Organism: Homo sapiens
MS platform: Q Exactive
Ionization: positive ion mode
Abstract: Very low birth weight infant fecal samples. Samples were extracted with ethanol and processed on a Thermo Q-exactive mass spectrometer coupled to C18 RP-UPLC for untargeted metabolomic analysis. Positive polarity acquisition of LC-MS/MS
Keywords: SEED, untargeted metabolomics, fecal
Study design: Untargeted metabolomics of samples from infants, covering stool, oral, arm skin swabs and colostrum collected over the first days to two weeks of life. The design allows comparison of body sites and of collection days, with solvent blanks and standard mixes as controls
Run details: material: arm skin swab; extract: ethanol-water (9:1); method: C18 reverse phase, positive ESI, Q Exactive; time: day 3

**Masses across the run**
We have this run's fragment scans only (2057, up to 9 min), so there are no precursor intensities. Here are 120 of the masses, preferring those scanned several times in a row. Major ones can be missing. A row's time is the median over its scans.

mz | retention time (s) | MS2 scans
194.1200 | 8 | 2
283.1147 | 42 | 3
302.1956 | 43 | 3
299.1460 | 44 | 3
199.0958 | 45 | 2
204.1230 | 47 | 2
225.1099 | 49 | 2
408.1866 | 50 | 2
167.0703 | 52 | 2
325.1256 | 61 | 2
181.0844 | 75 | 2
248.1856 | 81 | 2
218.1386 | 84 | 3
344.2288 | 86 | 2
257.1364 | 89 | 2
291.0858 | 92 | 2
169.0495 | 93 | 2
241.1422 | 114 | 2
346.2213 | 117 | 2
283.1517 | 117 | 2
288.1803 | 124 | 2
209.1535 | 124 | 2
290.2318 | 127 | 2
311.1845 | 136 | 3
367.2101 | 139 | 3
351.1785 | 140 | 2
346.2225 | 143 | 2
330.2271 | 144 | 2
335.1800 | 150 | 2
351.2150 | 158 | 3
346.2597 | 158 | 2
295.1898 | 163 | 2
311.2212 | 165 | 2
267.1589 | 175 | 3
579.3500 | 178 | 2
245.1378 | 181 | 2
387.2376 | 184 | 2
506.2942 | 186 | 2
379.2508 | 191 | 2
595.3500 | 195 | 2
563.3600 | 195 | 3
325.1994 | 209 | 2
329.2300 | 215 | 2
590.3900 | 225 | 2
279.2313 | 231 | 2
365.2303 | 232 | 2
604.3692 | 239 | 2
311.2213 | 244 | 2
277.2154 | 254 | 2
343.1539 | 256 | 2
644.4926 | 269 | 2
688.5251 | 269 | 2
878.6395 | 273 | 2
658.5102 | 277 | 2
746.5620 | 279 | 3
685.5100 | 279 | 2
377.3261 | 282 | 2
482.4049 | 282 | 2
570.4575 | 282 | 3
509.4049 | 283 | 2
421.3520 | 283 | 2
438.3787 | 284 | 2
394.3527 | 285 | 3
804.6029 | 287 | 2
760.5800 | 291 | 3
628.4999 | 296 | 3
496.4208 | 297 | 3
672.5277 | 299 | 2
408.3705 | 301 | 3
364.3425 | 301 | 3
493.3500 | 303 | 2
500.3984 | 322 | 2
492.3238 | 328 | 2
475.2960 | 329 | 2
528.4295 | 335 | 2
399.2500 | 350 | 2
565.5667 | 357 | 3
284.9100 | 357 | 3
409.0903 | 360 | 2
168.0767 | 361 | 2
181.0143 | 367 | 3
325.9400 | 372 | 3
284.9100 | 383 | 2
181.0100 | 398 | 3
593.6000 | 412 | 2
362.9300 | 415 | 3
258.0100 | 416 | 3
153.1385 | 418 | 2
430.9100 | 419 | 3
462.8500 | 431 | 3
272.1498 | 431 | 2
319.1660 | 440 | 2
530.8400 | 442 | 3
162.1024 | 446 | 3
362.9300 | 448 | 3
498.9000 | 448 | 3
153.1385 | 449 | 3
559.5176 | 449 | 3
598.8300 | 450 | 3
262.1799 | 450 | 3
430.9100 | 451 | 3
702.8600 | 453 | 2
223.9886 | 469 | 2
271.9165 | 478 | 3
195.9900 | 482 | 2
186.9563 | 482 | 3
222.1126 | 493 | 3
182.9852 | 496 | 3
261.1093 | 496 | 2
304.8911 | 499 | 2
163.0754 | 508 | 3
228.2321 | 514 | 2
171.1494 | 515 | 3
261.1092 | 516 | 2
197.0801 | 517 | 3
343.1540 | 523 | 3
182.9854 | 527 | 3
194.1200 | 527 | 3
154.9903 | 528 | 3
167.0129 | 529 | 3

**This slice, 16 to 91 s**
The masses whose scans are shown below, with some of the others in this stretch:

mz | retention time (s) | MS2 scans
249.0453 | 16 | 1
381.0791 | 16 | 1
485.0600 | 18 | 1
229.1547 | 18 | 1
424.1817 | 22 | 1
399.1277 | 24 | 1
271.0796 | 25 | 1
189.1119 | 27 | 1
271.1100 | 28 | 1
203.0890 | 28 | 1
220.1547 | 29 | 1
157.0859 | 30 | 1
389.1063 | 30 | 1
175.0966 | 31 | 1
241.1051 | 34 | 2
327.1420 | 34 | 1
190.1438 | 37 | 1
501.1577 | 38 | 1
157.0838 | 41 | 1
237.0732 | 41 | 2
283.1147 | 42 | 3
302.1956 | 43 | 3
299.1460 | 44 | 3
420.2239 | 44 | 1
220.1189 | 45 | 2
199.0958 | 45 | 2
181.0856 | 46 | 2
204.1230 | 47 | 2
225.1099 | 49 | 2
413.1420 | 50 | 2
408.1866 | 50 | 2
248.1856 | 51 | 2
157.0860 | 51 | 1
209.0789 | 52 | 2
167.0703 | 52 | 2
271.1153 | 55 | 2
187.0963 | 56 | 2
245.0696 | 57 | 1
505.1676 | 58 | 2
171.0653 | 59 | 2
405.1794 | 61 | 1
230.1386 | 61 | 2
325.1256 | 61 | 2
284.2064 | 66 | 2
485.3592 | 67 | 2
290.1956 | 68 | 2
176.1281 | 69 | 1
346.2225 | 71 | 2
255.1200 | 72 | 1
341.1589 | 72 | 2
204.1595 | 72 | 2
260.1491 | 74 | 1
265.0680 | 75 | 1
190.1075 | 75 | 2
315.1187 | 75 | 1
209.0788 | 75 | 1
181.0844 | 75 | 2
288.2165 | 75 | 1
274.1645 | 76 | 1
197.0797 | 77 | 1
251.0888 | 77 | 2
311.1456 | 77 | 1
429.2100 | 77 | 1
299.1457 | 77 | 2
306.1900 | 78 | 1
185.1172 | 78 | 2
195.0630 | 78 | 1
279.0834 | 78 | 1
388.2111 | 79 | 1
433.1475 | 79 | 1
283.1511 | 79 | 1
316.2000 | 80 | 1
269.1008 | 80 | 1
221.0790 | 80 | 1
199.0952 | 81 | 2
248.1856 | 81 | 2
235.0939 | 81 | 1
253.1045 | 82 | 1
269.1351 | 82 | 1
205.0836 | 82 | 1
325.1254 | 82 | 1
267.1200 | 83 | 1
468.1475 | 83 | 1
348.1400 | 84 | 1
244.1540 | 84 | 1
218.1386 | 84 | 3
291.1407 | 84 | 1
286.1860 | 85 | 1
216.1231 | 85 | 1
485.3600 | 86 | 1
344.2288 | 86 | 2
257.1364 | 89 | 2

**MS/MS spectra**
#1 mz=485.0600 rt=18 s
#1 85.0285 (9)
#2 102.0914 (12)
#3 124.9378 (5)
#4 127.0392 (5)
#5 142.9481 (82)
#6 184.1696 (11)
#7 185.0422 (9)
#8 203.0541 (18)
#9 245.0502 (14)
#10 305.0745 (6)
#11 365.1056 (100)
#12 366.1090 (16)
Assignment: Low-mass fragments fit 127.0392 C6H7O3+, 102.0914 C5H12NO+, 85.0285 C4H5O2+.

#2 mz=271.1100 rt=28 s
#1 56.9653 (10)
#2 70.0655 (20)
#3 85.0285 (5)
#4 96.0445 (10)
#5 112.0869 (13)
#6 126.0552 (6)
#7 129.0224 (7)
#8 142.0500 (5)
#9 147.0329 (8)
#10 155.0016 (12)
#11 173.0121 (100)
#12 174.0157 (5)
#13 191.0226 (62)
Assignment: Low-mass fragments fit 142.0500 C6H8NO3+, 126.0552 C6H8NO2+, 96.0445 C5H6NO+, 85.0285 C4H5O2+, 70.0655 C4H8N+.

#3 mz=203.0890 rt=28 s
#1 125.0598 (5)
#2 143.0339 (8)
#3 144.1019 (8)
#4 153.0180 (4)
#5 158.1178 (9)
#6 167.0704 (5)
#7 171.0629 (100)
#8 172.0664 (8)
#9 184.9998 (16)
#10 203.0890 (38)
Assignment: Likely formula C7H16O5 ([M+Na]+, ion C7H16NaO5+). Confidence 0.92.
Ranked candidates for C7H16O5 [M+Na]+:
- COC(CC(O)C(O)CO)OC (in silico): 0.07
- COC(OC)C(O)C(O)C(C)O (in silico): 0.04
- none of these: 0.89
Peak assignments:
- 203.0890: C7H16NaO5+ precursor
- 171.0629: C6H12NaO4+ (loss of CH4O)
- 125.0598: C7H9O2+

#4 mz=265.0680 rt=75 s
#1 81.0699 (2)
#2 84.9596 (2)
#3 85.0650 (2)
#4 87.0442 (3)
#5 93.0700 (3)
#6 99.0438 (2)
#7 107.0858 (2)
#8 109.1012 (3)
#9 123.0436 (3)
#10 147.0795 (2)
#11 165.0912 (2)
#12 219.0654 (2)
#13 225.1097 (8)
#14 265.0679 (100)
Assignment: Likely formula C11H14O6 ([M+Na]+, ion C11H14NaO6+). This scan alone may not settle the call. Confidence 0.73.
Peak assignments:
- 265.0679: C11H14NaO6+ precursor
- 147.0795: C10H11O+ (loss of CH3NaO5)
- 123.0436: C7H7O2+ (loss of C4H7NaO4)
- 109.1012: C8H13+ (loss of C3HNaO6)
- 107.0858: C8H11+ (loss of C3H3NaO6)
- 99.0438: C5H7O2+ (loss of C6H7NaO4)
- 93.0700: C7H9+ (loss of C4H5NaO6)
- 87.0442: C4H7O2+ (loss of C7H7NaO4)
- 85.0650: C5H9O+ (loss of C6H5NaO5)
- 81.0699: C6H9+ (loss of C5H5NaO6)

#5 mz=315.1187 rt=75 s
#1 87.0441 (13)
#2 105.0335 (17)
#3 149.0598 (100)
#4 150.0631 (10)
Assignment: Ranked ion formulas (unconfirmed): C13H19N2O7+, score 0.79. The first would be C13H18N2O7 as [M+H]+. Under C13H19N2O7+: fragments: 149.0598 C9H9O2+, 105.0335 C7H5O+, 87.0441 C4H7O2+.

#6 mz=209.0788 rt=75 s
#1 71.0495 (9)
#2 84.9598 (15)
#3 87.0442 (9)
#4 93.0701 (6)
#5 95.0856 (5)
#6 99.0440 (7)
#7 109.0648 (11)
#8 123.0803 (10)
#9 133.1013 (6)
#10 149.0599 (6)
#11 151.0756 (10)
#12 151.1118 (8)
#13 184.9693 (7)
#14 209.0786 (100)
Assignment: Likely formula C9H14O4 ([M+Na]+, ion C9H14NaO4+). Another ion of the same compound would help confirm this. Confidence 0.75.
Peak assignments:
- 209.0786: C9H14NaO4+ precursor
- 151.0756: C9H11O2+
- 149.0599: C9H9O2+
- 109.0648: C7H9O+ (loss of C2H5NaO3)
- 99.0440: C5H7O2+ (loss of C4H7NaO2)
- 95.0856: C7H11+ (loss of C2H3NaO4)
- 93.0701: C7H9+ (loss of C2H5NaO4)
- 87.0442: C4H7O2+ (loss of C5H7NaO2)
- 71.0495: C4H7O+ (loss of C5H7NaO3)

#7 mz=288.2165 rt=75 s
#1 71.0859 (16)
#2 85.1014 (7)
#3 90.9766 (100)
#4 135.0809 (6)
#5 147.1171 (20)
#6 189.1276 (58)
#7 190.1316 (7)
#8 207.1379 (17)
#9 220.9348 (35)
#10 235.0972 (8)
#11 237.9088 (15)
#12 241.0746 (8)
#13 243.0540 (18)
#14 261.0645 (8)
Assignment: Best ion formula, uncertain: C15H30NO4+. This scan alone may not settle the call. Much of the strong signal is not assigned to this ion.

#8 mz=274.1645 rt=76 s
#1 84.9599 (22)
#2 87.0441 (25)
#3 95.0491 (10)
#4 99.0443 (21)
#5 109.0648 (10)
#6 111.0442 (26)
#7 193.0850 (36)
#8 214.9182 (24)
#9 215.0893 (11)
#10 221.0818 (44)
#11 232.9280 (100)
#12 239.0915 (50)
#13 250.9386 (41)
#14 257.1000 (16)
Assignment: Best ion formula, uncertain: C13H24NO5+. Much of the strong signal is not assigned to this ion.

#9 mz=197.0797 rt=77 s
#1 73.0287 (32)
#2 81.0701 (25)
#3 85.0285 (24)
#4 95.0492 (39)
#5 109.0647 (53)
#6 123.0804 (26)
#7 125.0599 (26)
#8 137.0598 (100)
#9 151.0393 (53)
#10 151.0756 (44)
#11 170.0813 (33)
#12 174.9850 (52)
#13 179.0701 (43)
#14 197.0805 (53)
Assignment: Likely formula C10H12O4 ([M+H]+, ion C10H13O4+). Confidence 0.73.
Peak assignments:
- 197.0805: C10H13O4+ precursor
- 179.0701: C10H11O3+ (loss of H2O)
- 151.0756: C9H11O2+ (loss of CH2O2)
- 151.0393: C8H7O3+ (loss of C2H6O)
- 137.0598: C8H9O2+ (loss of C2H4O2)
- 125.0599: C7H9O2+ (loss of C3H4O2)
- 109.0647: C7H9O+ (loss of C3H4O3)
- 95.0492: C6H7O+ (loss of C4H6O3)
- 85.0285: C4H5O2+ (loss of C6H8O2)
- 81.0701: C6H9+ (loss of C4H4O4)
- 73.0287: C3H5O2+ (loss of C7H8O2)

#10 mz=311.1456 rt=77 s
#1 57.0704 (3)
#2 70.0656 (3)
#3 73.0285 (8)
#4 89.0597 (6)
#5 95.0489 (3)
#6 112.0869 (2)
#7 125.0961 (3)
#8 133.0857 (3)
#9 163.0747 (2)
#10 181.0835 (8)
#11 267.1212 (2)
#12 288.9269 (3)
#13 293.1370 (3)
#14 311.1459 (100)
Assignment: Ranked ion formulas (unconfirmed): C12H19N6O4+, score 0.60. The first would be C12H18N6O4 as [M+H]+. Under C12H19N6O4+: assigned ions: 293.1370 C12H17N6O3+, 181.0835 C6H9N6O+, 133.0857 C6H13O3+, 112.0869 C5H10N3+, 95.0489 C6H7O+, 89.0597 C4H9O2+, 73.0285 C3H5O2+, 70.0656 C4H8N+, 57.0704 C4H9+.

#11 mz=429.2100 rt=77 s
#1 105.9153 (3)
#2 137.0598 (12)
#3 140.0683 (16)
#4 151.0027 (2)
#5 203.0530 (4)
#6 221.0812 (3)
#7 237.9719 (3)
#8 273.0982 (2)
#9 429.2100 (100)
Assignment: Best ion formula, uncertain: C19H34NaO9+. Confidence 0.56.
Peak assignments:
- 429.2100: C19H34NaO9+ precursor
- 273.0982: C12H17O7+
- 221.0812: C12H13O4+
- 203.0530: C6H12NaO6+
- 137.0598: C8H9O2+

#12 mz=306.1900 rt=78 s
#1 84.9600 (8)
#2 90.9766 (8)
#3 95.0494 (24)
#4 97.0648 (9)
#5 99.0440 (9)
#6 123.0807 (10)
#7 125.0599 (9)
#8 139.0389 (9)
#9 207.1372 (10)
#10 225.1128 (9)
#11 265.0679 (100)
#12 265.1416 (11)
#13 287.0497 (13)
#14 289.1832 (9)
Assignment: The ion is C14H28NO6+. This scan alone may not settle the call. Much of the strong signal is not assigned to this ion.

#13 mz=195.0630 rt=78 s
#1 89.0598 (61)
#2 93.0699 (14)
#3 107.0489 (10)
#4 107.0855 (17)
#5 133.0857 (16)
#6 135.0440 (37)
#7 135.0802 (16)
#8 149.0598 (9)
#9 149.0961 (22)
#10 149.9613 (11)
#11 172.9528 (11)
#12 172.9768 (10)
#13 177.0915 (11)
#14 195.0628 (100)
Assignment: Best ion formula, uncertain: C8H12NaO4+. This scan alone may not settle the call. Confidence 0.77.
Peak assignments:
- 195.0628: C8H12NaO4+ precursor
- 135.0440: C8H7O2+
- 107.0489: C7H7O+
- 93.0699: C7H9+ (loss of CH3NaO4)
- 89.0598: C4H9O2+ (loss of C4H3NaO2)

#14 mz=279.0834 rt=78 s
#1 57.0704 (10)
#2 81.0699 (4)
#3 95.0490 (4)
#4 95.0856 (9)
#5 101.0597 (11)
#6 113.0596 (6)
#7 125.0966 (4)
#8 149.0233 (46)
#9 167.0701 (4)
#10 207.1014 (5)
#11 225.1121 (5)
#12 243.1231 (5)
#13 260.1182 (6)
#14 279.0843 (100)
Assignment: Best ion formula, uncertain: C12H16NaO6+. Confidence 0.60.
Peak assignments:
- 279.0843: C12H16NaO6+ precursor
- 167.0701: C9H11O3+ (loss of C3H5NaO3)
- 149.0233: C8H5O3+
- 113.0596: C6H9O2+ (loss of C6H7NaO4)
- 101.0597: C5H9O2+ (loss of C7H7NaO4)
- 95.0856: C7H11+ (loss of C5H5NaO6)
- 95.0490: C6H7O+ (loss of C6H9NaO5)
- 81.0699: C6H9+ (loss of C6H7NaO6)
- 57.0704: C4H9+

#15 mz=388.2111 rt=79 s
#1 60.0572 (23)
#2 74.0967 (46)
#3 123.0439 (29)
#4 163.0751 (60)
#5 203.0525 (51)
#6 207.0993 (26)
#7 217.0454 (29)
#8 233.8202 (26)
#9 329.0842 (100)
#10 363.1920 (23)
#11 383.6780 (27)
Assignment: Best ion formula, uncertain: C22H30NO5+. This scan alone may not settle the call.

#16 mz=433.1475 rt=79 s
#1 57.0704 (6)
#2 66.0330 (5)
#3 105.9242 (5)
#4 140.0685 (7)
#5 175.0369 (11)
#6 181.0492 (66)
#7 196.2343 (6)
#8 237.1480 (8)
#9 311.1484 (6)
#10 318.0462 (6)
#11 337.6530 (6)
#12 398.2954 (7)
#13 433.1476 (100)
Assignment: Low-mass fragments fit 66.0330 C4H4N+, 57.0704 C4H9+.

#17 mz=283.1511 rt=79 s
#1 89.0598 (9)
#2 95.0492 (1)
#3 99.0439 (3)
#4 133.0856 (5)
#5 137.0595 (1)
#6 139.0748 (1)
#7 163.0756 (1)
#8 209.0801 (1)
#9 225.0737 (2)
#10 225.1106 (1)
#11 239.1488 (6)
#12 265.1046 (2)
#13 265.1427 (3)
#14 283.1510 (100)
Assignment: Best ion formula, uncertain: C13H24NaO5+. This scan alone may not settle the call. Confidence 0.85.
Peak assignments:
- 283.1510: C13H24NaO5+ precursor
- 225.1106: C10H18NaO4+ (loss of C3H6O)
- 225.0737: C9H14NaO5+ (loss of C4H10)
- 163.0756: C10H11O2+
- 139.0748: C8H11O2+
- 137.0595: C8H9O2+
- 133.0856: C6H13O3+ (loss of C7H11NaO2)
- 99.0439: C5H7O2+ (loss of C8H17NaO3)
- 95.0492: C6H7O+
- 89.0598: C4H9O2+ (loss of C9H15NaO3)

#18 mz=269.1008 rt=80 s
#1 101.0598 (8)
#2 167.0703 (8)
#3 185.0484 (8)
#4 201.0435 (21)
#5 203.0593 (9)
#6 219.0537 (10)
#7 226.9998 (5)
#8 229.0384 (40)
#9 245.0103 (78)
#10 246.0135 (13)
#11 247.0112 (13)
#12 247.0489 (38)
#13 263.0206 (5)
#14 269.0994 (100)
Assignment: Best ion formula, uncertain: C11H18NaO6+. This scan alone may not settle the call.

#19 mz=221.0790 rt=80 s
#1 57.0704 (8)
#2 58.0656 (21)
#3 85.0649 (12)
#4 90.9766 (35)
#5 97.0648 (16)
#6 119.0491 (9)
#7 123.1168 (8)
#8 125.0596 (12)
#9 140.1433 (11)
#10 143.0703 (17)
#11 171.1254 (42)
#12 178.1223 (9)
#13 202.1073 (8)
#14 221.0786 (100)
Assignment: Best ion formula, uncertain: C10H14NaO4+. This scan alone may not settle the call.

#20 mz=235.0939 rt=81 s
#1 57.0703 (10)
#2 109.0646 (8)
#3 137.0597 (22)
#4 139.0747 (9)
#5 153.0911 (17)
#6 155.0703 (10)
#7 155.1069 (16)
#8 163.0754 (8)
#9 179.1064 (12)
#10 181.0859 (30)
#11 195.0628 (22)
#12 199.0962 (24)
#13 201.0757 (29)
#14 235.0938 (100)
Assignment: Likely formula C11H16O4 ([M+Na]+, ion C11H16NaO4+). This scan alone may not settle the call. Confidence 0.87.
Peak assignments:
- 235.0938: C11H16NaO4+ precursor
- 199.0962: C10H15O4+ (loss of CHNa)
- 195.0628: C8H12NaO4+ (loss of C3H4)
- 181.0859: C10H13O3+ (loss of CH3NaO)
- 163.0754: C10H11O2+
- 155.1069: C9H15O2+ (loss of C2HNaO2)
- 155.0703: C8H11O3+ (loss of C3H5NaO)
- 153.0911: C9H13O2+ (loss of C2H3NaO2)
- 139.0747: C8H11O2+ (loss of C3H5NaO2)
- 137.0597: C8H9O2+ (loss of C3H7NaO2)
- 109.0646: C7H9O+ (loss of C4H7NaO3)
- 57.0703: C4H9+ (loss of C7H7NaO4)

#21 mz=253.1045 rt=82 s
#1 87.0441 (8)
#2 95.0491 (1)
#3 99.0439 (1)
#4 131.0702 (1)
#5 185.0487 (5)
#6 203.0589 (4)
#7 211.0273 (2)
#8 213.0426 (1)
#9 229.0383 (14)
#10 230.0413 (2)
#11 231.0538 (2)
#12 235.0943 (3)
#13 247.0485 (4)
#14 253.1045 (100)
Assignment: Likely formula C11H18O5 ([M+Na]+, ion C11H18NaO5+).

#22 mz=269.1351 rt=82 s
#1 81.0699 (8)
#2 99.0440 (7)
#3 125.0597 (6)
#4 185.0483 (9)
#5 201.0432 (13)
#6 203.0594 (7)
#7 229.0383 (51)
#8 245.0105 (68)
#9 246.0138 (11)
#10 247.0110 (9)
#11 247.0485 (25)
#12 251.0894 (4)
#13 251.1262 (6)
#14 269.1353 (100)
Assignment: Low-mass fragments fit 81.0699 C6H9+.

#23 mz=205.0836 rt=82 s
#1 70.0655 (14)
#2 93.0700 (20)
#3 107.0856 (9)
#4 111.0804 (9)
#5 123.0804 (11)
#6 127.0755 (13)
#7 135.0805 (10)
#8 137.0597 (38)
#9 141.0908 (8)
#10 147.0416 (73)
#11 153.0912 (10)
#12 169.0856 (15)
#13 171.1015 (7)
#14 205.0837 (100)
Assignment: Low-mass fragments fit 135.0805 C9H11O+, 127.0755 C7H11O2+, 111.0804 C7H11O+, 107.0856 C8H11+, 93.0700 C7H9+, 70.0655 C4H8N+.

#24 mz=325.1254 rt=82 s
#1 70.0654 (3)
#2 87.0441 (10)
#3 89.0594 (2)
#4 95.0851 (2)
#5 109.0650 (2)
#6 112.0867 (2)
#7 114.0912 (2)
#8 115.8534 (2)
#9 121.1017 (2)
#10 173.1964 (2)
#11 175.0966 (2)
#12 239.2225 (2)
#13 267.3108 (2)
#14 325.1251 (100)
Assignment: Low-mass fragments fit 112.0867 C5H10N3+, 109.0650 C7H9O+, 95.0851 C7H11+, 89.0594 C4H9O2+, 87.0441 C4H7O2+, 70.0654 C4H8N+. Ranked ion formulas (unconfirmed): C12H17N6O5+, score 0.28.

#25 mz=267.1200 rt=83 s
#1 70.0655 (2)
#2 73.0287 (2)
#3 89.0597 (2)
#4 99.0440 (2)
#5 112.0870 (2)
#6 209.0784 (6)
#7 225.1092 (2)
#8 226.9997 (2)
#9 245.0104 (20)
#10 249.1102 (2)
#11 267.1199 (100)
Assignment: Neutral losses: C2H2O to 225.1092. Low-mass fragments fit 112.0870 C5H10N3+, 89.0597 C4H9O2+, 73.0287 C3H5O2+, 70.0655 C4H8N+.

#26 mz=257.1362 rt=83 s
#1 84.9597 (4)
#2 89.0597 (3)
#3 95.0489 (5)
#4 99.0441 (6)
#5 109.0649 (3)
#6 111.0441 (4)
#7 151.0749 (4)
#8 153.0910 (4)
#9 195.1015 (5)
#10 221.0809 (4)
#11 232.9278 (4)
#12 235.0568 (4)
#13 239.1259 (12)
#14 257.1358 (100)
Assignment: Best ion formula, uncertain: C11H22NaO5+. Confidence 0.64.
Peak assignments:
- 257.1358: C11H22NaO5+ precursor
- 239.1259: C11H20NaO4+ (loss of H2O)
- 153.0910: C9H13O2+
- 151.0749: C9H11O2+
- 111.0441: C6H7O2+
- 109.0649: C7H9O+
- 99.0441: C5H7O2+
- 95.0489: C6H7O+
- 89.0597: C4H9O2+ (loss of C7H13NaO3)

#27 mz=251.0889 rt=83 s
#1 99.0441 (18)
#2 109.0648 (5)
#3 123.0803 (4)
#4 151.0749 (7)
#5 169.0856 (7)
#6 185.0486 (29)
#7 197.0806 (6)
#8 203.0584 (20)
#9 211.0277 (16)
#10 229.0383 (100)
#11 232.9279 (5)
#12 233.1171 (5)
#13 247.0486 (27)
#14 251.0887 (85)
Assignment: Best ion formula, uncertain: C11H16NaO5+. This scan alone may not settle the call. Much of the strong signal is not assigned to this ion.

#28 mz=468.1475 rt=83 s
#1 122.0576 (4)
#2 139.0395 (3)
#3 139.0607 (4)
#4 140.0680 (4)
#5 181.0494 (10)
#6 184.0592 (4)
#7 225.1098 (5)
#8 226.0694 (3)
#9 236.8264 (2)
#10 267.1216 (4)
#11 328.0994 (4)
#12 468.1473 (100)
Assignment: Ranked ion formulas (unconfirmed): C19H27NNaO11+, score 0.61. The first would be C19H27NO11 as [M+Na]+. Under C19H27NNaO11+: assigned ions: 328.0994 C12H19NNaO8+, 226.0694 C8H13NNaO5+, 225.1098 C10H18NaO4+, 181.0494 C9H9O4+, 140.0680 C5H11NNaO2+, 139.0607 C4H11O5+, 139.0395 C7H7O3+, 122.0576 C5H9NNaO+.

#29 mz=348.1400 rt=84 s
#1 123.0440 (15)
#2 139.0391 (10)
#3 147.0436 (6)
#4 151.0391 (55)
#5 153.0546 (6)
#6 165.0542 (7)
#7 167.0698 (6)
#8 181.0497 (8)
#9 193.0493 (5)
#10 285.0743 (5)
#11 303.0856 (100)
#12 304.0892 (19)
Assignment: Low-mass fragments fit 153.0546 C8H9O3+, 139.0391 C7H7O3+.

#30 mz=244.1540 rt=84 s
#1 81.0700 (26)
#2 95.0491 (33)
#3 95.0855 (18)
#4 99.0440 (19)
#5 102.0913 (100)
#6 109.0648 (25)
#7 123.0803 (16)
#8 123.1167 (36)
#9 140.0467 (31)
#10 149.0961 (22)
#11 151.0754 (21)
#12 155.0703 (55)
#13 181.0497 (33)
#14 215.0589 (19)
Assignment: Best ion formula, uncertain: C12H22NO4+. Confidence 0.81.
Peak assignments:
- 155.0703: C8H11O3+ (loss of C4H11NO)
- 151.0754: C9H11O2+
- 149.0961: C10H13O+
- 140.0467: C7H8O3+•
- 123.1167: C9H15+ (loss of C3H7NO4)
- 109.0648: C7H9O+ (loss of C5H13NO3)
- 99.0440: C5H7O2+ (loss of C7H15NO2)
- 95.0855: C7H11+ (loss of C5H11NO4)
- 95.0491: C6H7O+ (loss of C6H15NO3)
- 81.0700: C6H9+ (loss of C6H13NO4)

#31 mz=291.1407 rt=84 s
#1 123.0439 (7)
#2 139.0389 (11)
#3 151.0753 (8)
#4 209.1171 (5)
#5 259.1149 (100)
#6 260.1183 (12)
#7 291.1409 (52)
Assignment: Best ion formula, uncertain: C11H24NaO7+. Another ion of the same compound would help confirm this. Confidence 0.62.
Peak assignments:
- 291.1409: C11H24NaO7+ precursor
- 259.1149: C10H20NaO6+ (loss of CH4O)
- 151.0753: C9H11O2+
- 139.0389: C7H7O3+
- 123.0439: C7H7O2+

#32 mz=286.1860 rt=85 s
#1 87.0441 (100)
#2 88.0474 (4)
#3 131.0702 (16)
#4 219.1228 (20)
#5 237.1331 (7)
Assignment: Best ion formula, uncertain: C11H28NO7+. This scan alone may not settle the call. Confidence 0.69.
Ranked candidates for C11H24O7 [M+NH4]+:
- COC(O)COCCOCCOCCOCCO: 0.10
- none of these: 0.90
Peak assignments:
- 237.1331: C10H21O6+
- 219.1228: C10H19O5+
- 131.0702: C6H11O3+
- 87.0441: C4H7O2+

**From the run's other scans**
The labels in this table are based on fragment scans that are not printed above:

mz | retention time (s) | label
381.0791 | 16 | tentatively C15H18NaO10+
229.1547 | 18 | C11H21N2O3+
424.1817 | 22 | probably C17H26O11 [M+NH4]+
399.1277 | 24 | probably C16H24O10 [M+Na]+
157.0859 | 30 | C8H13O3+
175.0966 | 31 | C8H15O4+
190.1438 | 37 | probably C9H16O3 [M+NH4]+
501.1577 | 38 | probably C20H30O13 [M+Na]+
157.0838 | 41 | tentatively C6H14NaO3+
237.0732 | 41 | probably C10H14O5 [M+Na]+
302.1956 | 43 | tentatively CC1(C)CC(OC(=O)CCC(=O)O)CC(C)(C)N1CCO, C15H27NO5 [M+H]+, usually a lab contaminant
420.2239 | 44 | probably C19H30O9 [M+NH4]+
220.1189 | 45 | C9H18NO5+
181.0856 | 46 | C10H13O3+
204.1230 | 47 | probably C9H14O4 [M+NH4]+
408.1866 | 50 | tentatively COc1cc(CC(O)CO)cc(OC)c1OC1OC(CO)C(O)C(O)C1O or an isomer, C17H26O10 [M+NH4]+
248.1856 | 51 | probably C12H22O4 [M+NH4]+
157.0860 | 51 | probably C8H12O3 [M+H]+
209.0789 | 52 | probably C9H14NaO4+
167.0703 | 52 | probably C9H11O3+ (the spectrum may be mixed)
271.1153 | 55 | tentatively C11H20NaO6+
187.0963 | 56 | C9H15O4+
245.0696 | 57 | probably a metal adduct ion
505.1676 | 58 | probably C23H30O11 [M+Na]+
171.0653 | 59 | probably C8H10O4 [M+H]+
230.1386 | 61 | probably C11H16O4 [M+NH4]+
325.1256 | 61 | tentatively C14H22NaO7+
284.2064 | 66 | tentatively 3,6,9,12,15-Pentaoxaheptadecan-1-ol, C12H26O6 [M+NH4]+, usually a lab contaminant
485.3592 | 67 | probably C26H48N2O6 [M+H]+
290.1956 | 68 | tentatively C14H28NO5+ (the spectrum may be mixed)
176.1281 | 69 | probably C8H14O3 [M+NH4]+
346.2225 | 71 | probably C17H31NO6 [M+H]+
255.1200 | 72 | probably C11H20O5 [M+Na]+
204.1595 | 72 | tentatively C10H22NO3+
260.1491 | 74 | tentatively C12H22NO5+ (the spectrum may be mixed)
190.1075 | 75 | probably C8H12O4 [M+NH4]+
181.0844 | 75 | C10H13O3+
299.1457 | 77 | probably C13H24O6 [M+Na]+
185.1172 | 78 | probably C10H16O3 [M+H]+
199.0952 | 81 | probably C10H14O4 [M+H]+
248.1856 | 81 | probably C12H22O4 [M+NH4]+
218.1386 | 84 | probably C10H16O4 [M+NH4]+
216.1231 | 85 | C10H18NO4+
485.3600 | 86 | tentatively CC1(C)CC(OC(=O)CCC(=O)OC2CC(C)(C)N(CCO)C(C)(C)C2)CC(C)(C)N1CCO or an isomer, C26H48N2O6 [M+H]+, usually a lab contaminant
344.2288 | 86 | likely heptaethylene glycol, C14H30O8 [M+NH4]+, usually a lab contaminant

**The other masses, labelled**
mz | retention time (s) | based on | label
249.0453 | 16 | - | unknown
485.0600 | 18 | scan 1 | unknown
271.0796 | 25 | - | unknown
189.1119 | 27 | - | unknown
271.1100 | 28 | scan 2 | unknown
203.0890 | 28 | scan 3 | probably C7H16O5 [M+Na]+
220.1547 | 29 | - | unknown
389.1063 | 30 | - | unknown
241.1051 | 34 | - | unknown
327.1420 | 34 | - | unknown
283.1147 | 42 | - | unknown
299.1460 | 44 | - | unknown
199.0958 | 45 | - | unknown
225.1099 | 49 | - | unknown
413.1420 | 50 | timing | probably [M+Na]+ of the molecule that gives 408.1866 (tentatively COc1cc(CC(O)CO)cc(OC)c1OC1OC(CO)C(O)C(O)C1O or an isomer)
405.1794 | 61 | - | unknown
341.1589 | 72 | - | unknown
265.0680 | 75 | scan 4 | probably C11H14O6 [M+Na]+
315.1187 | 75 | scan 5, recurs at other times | unknown (perhaps background, or a peak's tail)
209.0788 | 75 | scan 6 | probably C9H14O4 [M+Na]+
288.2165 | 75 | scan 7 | tentatively C15H30NO4+ (the spectrum may be mixed)
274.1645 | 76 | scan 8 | tentatively C13H24NO5+ (the spectrum may be mixed)
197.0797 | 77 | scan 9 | probably C10H12O4 [M+H]+
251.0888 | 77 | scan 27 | tentatively C11H16NaO5+ (the spectrum may be mixed)
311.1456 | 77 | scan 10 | unknown
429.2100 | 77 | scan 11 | tentatively C19H34NaO9+
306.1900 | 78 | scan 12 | probably C14H28NO6+ (the spectrum may be mixed)
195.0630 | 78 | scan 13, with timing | probably [M+Na]+ of the molecule that gives 190.1075 (C8H12O4)
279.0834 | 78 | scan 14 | tentatively C12H16NaO6+
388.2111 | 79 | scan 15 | tentatively C22H30NO5+
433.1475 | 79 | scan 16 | unknown
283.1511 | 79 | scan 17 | tentatively C13H24NaO5+
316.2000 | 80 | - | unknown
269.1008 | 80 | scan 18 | tentatively C11H18NaO6+
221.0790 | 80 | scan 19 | tentatively C10H14NaO4+
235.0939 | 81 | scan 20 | probably C11H16O4 [M+Na]+
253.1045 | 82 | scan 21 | probably C11H18O5 [M+Na]+
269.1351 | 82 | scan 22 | unknown
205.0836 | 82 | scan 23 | unknown
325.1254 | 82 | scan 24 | unknown
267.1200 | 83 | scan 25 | unknown
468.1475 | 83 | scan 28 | unknown
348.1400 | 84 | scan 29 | unknown
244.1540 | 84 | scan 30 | tentatively C12H22NO4+
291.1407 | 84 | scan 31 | tentatively C11H24NaO7+
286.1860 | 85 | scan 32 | tentatively C11H28NO7+
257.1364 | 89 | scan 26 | tentatively C11H22NaO5+

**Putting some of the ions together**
- At 50 s, 2 masses probably come from one molecule, tentatively COc1cc(CC(O)CO)cc(OC)c1OC1OC(CO)C(O)C(O)C1O or an isomer (C17H26O10): 408.1866 [M+NH4]+ and 413.1420 [M+Na]+.
- At 75 s, 2 masses probably come from one molecule, C8H12O4: 190.1075 [M+NH4]+ and 195.0630 [M+Na]+.